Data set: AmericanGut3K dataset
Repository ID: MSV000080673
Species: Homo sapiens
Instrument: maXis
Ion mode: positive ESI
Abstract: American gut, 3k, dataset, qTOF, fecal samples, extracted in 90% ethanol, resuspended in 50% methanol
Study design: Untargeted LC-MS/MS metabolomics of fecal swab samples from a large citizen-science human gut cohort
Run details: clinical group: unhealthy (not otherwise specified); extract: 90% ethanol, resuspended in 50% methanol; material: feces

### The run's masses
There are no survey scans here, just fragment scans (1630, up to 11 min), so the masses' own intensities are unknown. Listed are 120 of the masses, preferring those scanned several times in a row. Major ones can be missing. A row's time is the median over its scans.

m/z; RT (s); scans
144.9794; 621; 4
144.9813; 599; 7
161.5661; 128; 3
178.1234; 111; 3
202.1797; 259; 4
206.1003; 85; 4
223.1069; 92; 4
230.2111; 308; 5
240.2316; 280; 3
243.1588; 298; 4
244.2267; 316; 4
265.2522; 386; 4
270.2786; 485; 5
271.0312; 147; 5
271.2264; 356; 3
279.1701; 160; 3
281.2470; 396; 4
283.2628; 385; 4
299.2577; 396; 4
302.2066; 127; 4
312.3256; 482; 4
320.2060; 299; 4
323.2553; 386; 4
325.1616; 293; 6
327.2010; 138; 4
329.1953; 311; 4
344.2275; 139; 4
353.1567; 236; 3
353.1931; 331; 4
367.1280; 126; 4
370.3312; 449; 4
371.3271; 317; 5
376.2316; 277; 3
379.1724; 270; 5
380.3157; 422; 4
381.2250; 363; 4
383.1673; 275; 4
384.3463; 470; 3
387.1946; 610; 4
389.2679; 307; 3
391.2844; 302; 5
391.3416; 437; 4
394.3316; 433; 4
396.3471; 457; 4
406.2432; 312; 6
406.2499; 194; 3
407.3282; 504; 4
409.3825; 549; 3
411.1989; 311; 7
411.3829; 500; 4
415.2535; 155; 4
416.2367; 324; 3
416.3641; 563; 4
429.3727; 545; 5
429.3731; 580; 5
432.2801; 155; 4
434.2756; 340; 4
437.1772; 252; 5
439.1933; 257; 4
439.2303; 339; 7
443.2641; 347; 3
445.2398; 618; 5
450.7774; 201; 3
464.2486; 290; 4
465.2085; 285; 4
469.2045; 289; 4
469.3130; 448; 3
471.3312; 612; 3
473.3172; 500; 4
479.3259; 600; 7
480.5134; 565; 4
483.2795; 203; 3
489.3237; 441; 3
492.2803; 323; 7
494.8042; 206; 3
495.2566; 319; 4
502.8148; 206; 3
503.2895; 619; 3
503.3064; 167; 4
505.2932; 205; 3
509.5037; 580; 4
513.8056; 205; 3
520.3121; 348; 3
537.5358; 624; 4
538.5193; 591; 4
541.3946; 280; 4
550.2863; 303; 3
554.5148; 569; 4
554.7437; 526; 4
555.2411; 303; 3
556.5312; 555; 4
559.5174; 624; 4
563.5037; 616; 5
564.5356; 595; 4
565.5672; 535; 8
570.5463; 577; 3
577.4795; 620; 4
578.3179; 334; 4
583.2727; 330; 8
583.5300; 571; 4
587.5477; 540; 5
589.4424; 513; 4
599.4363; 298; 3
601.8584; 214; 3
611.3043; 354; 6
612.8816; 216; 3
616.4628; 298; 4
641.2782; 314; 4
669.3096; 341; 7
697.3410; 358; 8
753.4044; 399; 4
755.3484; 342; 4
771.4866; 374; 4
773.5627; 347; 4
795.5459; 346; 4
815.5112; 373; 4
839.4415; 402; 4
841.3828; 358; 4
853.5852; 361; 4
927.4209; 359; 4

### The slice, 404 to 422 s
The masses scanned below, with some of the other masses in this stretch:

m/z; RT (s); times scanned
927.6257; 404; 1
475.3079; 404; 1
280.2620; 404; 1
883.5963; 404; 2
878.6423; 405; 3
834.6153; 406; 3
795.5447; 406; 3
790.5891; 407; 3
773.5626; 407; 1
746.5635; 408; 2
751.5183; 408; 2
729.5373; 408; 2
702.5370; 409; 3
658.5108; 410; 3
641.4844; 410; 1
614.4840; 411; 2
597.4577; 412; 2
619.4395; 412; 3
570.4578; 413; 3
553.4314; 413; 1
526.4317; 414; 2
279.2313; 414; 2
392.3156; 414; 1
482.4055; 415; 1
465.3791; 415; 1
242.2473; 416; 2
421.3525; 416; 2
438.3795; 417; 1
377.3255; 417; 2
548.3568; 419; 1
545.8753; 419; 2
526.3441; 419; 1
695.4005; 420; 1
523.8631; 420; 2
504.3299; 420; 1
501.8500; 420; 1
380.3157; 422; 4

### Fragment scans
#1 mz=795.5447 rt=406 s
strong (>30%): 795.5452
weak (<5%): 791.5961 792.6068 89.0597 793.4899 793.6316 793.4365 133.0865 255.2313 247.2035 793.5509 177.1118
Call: Tentative composition C39H80NaO14+. This ion alone may not settle the call.

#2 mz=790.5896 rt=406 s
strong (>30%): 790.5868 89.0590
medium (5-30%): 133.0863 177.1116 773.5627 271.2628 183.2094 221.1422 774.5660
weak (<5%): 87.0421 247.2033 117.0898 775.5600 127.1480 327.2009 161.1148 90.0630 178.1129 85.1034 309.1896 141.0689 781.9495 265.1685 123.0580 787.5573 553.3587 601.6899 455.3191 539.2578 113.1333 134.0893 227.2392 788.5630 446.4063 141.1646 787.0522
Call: Tentative composition C39H84NO14+. A better scan would help confirm this. Estimated probability 0.73.
Fragment ions: 89.0590 = C4H9O2+; 117.0898 = C6H13O2+; 127.1480 = C9H19+; 133.0863 = C6H13O3+; 141.0689 = C11H9+; 177.1116 = C8H17O4+; 183.2094 = C13H27+; 271.2628 = C17H35O2+; 309.1896 = C14H29O7+; 327.2009 = C14H31O8+; 455.3191 = C22H47O9+; 790.5868 = precursor
Ranked candidates for C39H80O14 [M+NH4]+: CCCCCCCCCCCCCOCCOCCOCCOCCOCCOCCOCCOCCOCCOCCOCCOCCOCCO (13%); none of these (87%)

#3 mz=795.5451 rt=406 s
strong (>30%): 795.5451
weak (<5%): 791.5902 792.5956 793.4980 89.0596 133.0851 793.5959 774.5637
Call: Tentative composition C39H80NaO14+. This ion alone may not settle the call.

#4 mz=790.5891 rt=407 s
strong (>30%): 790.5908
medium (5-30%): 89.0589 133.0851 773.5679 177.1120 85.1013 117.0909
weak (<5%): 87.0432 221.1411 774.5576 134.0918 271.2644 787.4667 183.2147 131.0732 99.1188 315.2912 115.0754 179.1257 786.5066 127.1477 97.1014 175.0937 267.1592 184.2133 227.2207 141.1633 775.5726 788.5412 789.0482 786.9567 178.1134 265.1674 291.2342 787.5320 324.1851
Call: Low-mass fragments fit 133.0851 C6H13O3+, 127.1477 C9H19+, 117.0909 C6H13O2+, 115.0754 C6H11O2+, 97.1014 C7H13+, 89.0589 C4H9O2+, 87.0432 C4H7O2+, 85.1013 C6H13+. No confident formula. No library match.

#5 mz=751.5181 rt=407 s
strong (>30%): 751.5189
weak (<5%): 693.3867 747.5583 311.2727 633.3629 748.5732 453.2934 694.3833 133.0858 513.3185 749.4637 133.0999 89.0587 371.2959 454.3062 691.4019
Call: Tentative composition C37H76NaO13+. This ion alone may not settle the call.

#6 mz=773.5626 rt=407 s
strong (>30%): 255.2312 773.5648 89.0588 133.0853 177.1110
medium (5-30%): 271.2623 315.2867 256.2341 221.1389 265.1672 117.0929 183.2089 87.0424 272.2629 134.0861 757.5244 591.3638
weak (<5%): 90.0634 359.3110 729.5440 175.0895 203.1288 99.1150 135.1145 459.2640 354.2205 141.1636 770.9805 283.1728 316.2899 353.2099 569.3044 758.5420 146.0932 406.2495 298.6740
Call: Low-mass fragments fit 133.0853 C6H13O3+, 89.0588 C4H9O2+. No confident formula. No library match.

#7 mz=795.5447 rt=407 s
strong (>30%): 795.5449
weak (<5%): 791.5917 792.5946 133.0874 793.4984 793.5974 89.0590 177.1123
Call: Tentative composition C39H80NaO14+. This ion alone may not settle the call.

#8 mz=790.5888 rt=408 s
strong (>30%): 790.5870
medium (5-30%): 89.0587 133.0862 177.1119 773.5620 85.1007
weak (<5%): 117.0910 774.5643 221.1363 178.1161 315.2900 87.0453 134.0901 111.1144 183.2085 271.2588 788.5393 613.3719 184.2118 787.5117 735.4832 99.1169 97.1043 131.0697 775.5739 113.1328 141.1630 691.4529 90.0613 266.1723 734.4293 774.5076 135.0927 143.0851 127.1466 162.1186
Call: Tentative composition C39H84NO14+. A better scan would help confirm this. Estimated probability 0.73.
Fragment ions: 85.1007 = C6H13+; 89.0587 = C4H9O2+; 99.1169 = C7H15+; 113.1328 = C8H17+; 117.0910 = C6H13O2+; 127.1466 = C9H19+; 131.0697 = C6H11O3+; 133.0862 = C6H13O3+; 141.1630 = C10H21+; 143.0851 = C11H11+; 177.1119 = C8H17O4+; 315.2900 = C22H37N+•; 790.5870 = precursor
Ranked candidates for C39H80O14 [M+NH4]+: CCCCCCCCCCCCCOCCOCCOCCOCCOCCOCCOCCOCCOCCOCCOCCOCCOCCO (13%); none of these (87%)

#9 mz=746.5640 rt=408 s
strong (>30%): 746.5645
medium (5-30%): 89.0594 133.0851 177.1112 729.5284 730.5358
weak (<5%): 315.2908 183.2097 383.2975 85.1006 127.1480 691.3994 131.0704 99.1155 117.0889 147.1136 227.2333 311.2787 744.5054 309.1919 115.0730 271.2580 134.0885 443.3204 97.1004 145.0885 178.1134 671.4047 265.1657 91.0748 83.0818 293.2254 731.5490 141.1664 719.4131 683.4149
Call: Low-mass fragments fit 133.0851 C6H13O3+, 127.1480 C9H19+, 97.1004 C7H13+, 89.0594 C4H9O2+, 85.1006 C6H13+. No confident formula. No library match.

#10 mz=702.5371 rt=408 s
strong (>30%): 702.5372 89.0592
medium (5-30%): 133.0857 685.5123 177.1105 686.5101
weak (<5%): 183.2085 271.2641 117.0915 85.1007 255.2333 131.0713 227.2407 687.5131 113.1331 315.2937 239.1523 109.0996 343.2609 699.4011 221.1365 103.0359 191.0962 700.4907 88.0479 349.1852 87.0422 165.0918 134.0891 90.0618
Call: C35H76NO12+; most likely C35H72O12 as [M+NH4]+. No structure assigned. A better scan would help confirm this. Estimated probability 0.70.
Fragment ions: 85.1007 = C6H13+; 89.0592 = C4H9O2+; 133.0857 = C6H13O3+; 177.1105 = C8H17O4+; 221.1365 = C10H21O5+; 343.2609 = C23H35O2+; 702.5372 = precursor
Ranked candidates for C35H72O12 [M+NH4]+: CCCCCCCCCCCCCOCCOCCOCCOCCOCCOCCOCCOCCOCCOCCOCCO (13%); CC(C)CCCCCCCCCCOCCOCCOCCOCCOCCOCCOCCOCCOCCOCCOCCO (5%); none of these (82%)

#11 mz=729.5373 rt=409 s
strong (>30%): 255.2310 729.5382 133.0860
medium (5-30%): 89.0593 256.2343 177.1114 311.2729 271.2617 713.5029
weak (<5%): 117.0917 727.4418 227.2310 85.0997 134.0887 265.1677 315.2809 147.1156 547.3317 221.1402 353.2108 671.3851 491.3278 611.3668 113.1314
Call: C37H77O13+; most likely C37H76O13 as [M+H]+. No structure assigned. Estimated probability 0.72.
Fragment ions: 89.0593 = C4H9O2+; 133.0860 = C6H13O3+; 177.1114 = C8H17O4+; 255.2310 = C16H31O2+; 271.2617 = C17H35O2+; 311.2729 = C23H35+; 713.5029 = C36H73O13+ loss of CH4; 729.5382 = precursor

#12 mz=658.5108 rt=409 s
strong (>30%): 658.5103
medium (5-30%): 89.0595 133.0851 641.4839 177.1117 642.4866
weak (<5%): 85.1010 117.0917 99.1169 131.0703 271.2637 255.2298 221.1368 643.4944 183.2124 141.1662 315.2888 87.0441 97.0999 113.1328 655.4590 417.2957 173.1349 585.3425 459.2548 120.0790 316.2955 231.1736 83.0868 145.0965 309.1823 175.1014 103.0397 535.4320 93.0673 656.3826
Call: [M+NH4]+ of C33H68O11; a weak lead is C13-Alcohol-10-ethoxylate, CCCCCCCCCCCCCOCCOCCOCCOCCOCCOCCOCCOCCOCCOCCO or something close to it. Estimated probability 0.52. Likely class: Organooxygen compounds.
Fragment ions: 85.1010 = C6H13+; 87.0441 = C4H7O2+; 89.0595 = C4H9O2+; 97.0999 = C7H13+; 99.1169 = C7H15+; 113.1328 = C8H17+; 131.0703 = C6H11O3+; 133.0851 = C6H13O3+; 177.1117 = C8H17O4+; 221.1368 = C10H21O5+; 255.2298 = C16H31O2+; 315.2888 = C19H39O3+; 658.5103 = precursor
Ranked candidates for C33H68O11 [M+NH4]+: C13-Alcohol-10-ethoxylate, CCCCCCCCCCCCCOCCOCCOCCOCCOCCOCCOCCOCCOCCOCCO (40%); CC(C)CCCCCCCCCCOCCOCCOCCOCCOCCOCCOCCOCCOCCOCCO (7%); none of these (53%)

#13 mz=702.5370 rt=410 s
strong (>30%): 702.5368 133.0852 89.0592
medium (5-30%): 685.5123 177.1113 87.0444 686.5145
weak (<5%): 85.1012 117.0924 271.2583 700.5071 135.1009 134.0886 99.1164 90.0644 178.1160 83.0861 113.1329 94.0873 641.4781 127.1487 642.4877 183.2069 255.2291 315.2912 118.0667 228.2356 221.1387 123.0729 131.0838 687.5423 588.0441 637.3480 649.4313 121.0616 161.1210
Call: [M+NH4]+ of C35H72O12; a weak lead is CCCCCCCCCCCCCOCCOCCOCCOCCOCCOCCOCCOCCOCCOCCOCCO or something close to it. Estimated probability 0.51. Likely class: Organooxygen compounds.
Fragment ions: 83.0861 = C6H11+; 85.1012 = C6H13+; 87.0444 = C4H7O2+; 89.0592 = C4H9O2+; 99.1164 = C7H15+; 113.1329 = C8H17+; 133.0852 = C6H13O3+; 135.1009 = C6H15O3+; 177.1113 = C8H17O4+; 702.5368 = precursor
Ranked candidates for C35H72O12 [M+NH4]+: CCCCCCCCCCCCCOCCOCCOCCOCCOCCOCCOCCOCCOCCOCCOCCO (41%); CC(C)CCCCCCCCCCOCCOCCOCCOCCOCCOCCOCCOCCOCCOCCOCCO (7%); none of these (52%)

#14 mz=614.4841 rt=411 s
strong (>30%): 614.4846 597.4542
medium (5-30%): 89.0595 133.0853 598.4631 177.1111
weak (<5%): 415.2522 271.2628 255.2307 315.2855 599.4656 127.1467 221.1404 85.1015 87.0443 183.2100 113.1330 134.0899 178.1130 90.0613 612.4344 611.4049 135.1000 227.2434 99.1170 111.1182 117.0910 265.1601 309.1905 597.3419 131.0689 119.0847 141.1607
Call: [M+NH4]+ of C31H64O10; a weak lead is CCCCCCCCCCCCCOCCOCCOCCOCCOCCOCCOCCOCCOCCO or something close to it. Estimated probability 0.51.
Fragment ions: 85.1015 = C6H13+; 87.0443 = C4H7O2+; 89.0595 = C4H9O2+; 99.1170 = C7H15+; 113.1330 = C8H17+; 117.0910 = C6H13O2+; 127.1467 = C9H19+; 133.0853 = C6H13O3+; 177.1111 = C8H17O4+; 183.2100 = C13H27+; 255.2307 = C16H31O2+; 271.2628 = C17H35O2+; 415.2522 = C18H39O10+; 597.4542 = C31H65O10+ loss of NH3; 614.4846 = precursor
Ranked candidates for C31H64O10 [M+NH4]+: CCCCCCCCCCCCCOCCOCCOCCOCCOCCOCCOCCOCCOCCO (37%); CC(C)CCCCCCCCCCOCCOCCOCCOCCOCCOCCOCCOCCOCCO (6%); CCCCCCCCCCC(C)COCCOCCOCCOCCOCCOCCOCCOCCOCCO (4%); none of these (53%)

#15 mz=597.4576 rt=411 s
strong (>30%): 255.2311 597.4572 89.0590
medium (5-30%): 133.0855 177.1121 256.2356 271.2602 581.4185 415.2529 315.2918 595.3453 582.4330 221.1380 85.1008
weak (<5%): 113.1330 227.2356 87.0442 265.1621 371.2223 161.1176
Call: Appears at about the same time as scan 14, and the two masses fit one molecule, C31H64O10, as [M+NH4]+ there and [M+H]+ here. So this ion is probably C31H65O10+.
Fragment ions: 85.1008 = C6H13+; 89.0590 = C4H9O2+; 133.0855 = C6H13O3+; 177.1121 = C8H17O4+; 221.1380 = C10H21O5+; 227.2356 = C15H31O+; 255.2311 = C16H31O2+; 415.2529 = C18H39O10+; 597.4572 = precursor
Ranked candidates for C31H64O10 [M+H]+: CCCCCCCCCCCCCOCCOCCOCCOCCOCCOCCOCCOCCOCCO (32%); CC(C)CCCCCCCCCCOCCOCCOCCOCCOCCOCCOCCOCCOCCO (5%); CCCCCCCCCCC(C)COCCOCCOCCOCCOCCOCCOCCOCCOCCO (4%); none of these (59%)

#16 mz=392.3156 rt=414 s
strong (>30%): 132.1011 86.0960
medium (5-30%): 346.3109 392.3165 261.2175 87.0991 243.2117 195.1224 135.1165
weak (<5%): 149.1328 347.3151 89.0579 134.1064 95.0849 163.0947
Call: C24H42NO3+; most likely C24H41NO3 as [M+H]+. No structure assigned. Estimated probability 0.79. Likely class: Carboxylic acids and derivatives. A better scan would help confirm this.
Fragment ions: 86.0960 = C5H12N+; 132.1011 = C6H14NO2+; 135.1165 = C10H15+; 149.1328 = C11H17+; 392.3165 = precursor

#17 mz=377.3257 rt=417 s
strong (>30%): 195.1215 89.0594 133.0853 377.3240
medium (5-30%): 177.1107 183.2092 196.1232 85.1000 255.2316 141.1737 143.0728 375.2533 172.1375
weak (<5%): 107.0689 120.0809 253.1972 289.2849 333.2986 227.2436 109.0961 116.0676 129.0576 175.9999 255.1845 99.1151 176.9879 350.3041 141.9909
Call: C21H45O5+; most likely C21H44O5 as [M+H]+. No structure assigned. Estimated probability 0.95. Likely class: Organooxygen compounds.
Fragment ions: 85.1000 = C6H13+; 107.0689 = C4H11O3+; 183.2092 = C13H27+; 195.1215 = C8H19O5+; 333.2986 = C19H41O4+ loss of C2H4O; 377.3240 = precursor
Ranked candidates for C21H44O5 [M+H]+: 2-[2-[2-(2-tridecoxyethoxy)ethoxy]ethoxy]ethanol, CCCCCCCCCCCCCOCCOCCOCCOCCO (43%); 2-[2-[2-[2-(11-methyldodecoxy)ethoxy]ethoxy]ethoxy]ethanol, CC(C)CCCCCCCCCCOCCOCCOCCOCCO (5%); none of these (52%)

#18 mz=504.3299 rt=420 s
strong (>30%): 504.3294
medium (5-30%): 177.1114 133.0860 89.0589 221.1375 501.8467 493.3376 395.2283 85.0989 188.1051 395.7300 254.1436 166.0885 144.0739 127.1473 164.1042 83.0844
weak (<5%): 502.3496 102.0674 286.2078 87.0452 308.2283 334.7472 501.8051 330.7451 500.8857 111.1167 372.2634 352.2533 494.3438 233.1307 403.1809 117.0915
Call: Low-mass fragments fit 133.0860 C6H13O3+, 127.1473 C9H19+, 111.1167 C8H15+, 89.0589 C4H9O2+. No confident formula. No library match.

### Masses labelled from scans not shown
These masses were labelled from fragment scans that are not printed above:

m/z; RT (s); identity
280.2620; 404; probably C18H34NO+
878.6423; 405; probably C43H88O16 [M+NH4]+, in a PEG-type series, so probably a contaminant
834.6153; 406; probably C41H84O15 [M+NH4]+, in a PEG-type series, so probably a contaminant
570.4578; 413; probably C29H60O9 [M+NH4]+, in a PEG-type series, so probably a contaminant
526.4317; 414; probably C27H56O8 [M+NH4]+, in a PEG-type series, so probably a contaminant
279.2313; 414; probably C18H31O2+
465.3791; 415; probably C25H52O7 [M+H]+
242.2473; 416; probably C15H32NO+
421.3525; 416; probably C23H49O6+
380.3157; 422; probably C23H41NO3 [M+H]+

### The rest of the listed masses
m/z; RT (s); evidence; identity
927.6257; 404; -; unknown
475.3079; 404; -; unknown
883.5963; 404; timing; probably [M+Na]+ of the molecule that gives 878.6423 (C43H88O16), in a PEG-type series, so probably a contaminant
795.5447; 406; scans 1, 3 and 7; tentatively C39H80NaO14+
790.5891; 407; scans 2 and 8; tentatively C39H84NO14+, in a PEG-type series, so probably a contaminant
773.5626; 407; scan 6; unknown
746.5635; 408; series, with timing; probably [M+NH4]+ of the molecule that gives 729.5373 (C37H76O13)
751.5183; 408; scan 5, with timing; probably [M+Na]+ of the molecule that gives 729.5373 (C37H76O13)
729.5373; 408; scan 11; probably C37H76O13 [M+H]+
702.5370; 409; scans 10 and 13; tentatively CCCCCCCCCCCCCOCCOCCOCCOCCOCCOCCOCCOCCOCCOCCOCCO or an isomer, C35H72O12 [M+NH4]+, usually a lab contaminant
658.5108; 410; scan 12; tentatively C13-Alcohol-10-ethoxylate or an isomer, C33H68O11 [M+NH4]+, usually a lab contaminant
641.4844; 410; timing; probably [M+H]+ of the molecule that gives 658.5108 (tentatively C13-Alcohol-10-ethoxylate or an isomer), usually a lab contaminant
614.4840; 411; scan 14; tentatively CCCCCCCCCCCCCOCCOCCOCCOCCOCCOCCOCCOCCOCCO or an isomer, C31H64O10 [M+NH4]+, usually a lab contaminant
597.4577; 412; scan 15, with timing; probably [M+H]+ of the molecule that gives 614.4840 (tentatively CCCCCCCCCCCCCOCCOCCOCCOCCOCCOCCOCCOCCOCCO or an isomer), usually a lab contaminant
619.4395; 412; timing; probably [M+Na]+ of the molecule that gives 614.4840 (tentatively CCCCCCCCCCCCCOCCOCCOCCOCCOCCOCCOCCOCCOCCO or an isomer), usually a lab contaminant
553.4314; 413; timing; probably [M+H]+ of the molecule that gives 570.4578 (C29H60O9), in a PEG-type series, so probably a contaminant
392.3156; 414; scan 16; probably C24H41NO3 [M+H]+
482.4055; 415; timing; probably [M+NH4]+ of the molecule that gives 465.3791 (C25H52O7)
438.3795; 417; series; likely an ethoxylated polymer, in a series 44.026 Da apart in neutral mass
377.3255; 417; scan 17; probably C21H44O5 [M+H]+
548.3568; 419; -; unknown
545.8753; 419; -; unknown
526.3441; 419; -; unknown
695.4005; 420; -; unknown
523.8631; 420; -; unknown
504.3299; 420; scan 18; unknown
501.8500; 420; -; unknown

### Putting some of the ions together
- At 405 s, 2 masses probably come from one molecule, C43H88O16, in a PEG-type series, so probably a contaminant: 878.6423 [M+NH4]+ and 883.5963 [M+Na]+.
- At 408 s, 3 masses probably come from one molecule, C37H76O13: 729.5373 [M+H]+, 751.5183 [M+Na]+ and 746.5635 [M+NH4]+.
- At 410 s, 2 masses probably come from one molecule, tentatively C13-Alcohol-10-ethoxylate or an isomer (C33H68O11), usually a lab contaminant: 658.5108 [M+NH4]+ and 641.4844 [M+H]+.
- At 411 s, 3 masses probably come from one molecule, tentatively CCCCCCCCCCCCCOCCOCCOCCOCCOCCOCCOCCOCCOCCO or an isomer (C31H64O10), usually a lab contaminant: 614.4840 [M+NH4]+, 597.4577 [M+H]+ and 619.4395 [M+Na]+.
- At 413 s, 2 masses probably come from one molecule, C29H60O9, in a PEG-type series, so probably a contaminant: 570.4578 [M+NH4]+ and 553.4314 [M+H]+.
- At 415 s, 2 masses probably come from one molecule, C25H52O7: 465.3791 [M+H]+ and 482.4055 [M+NH4]+.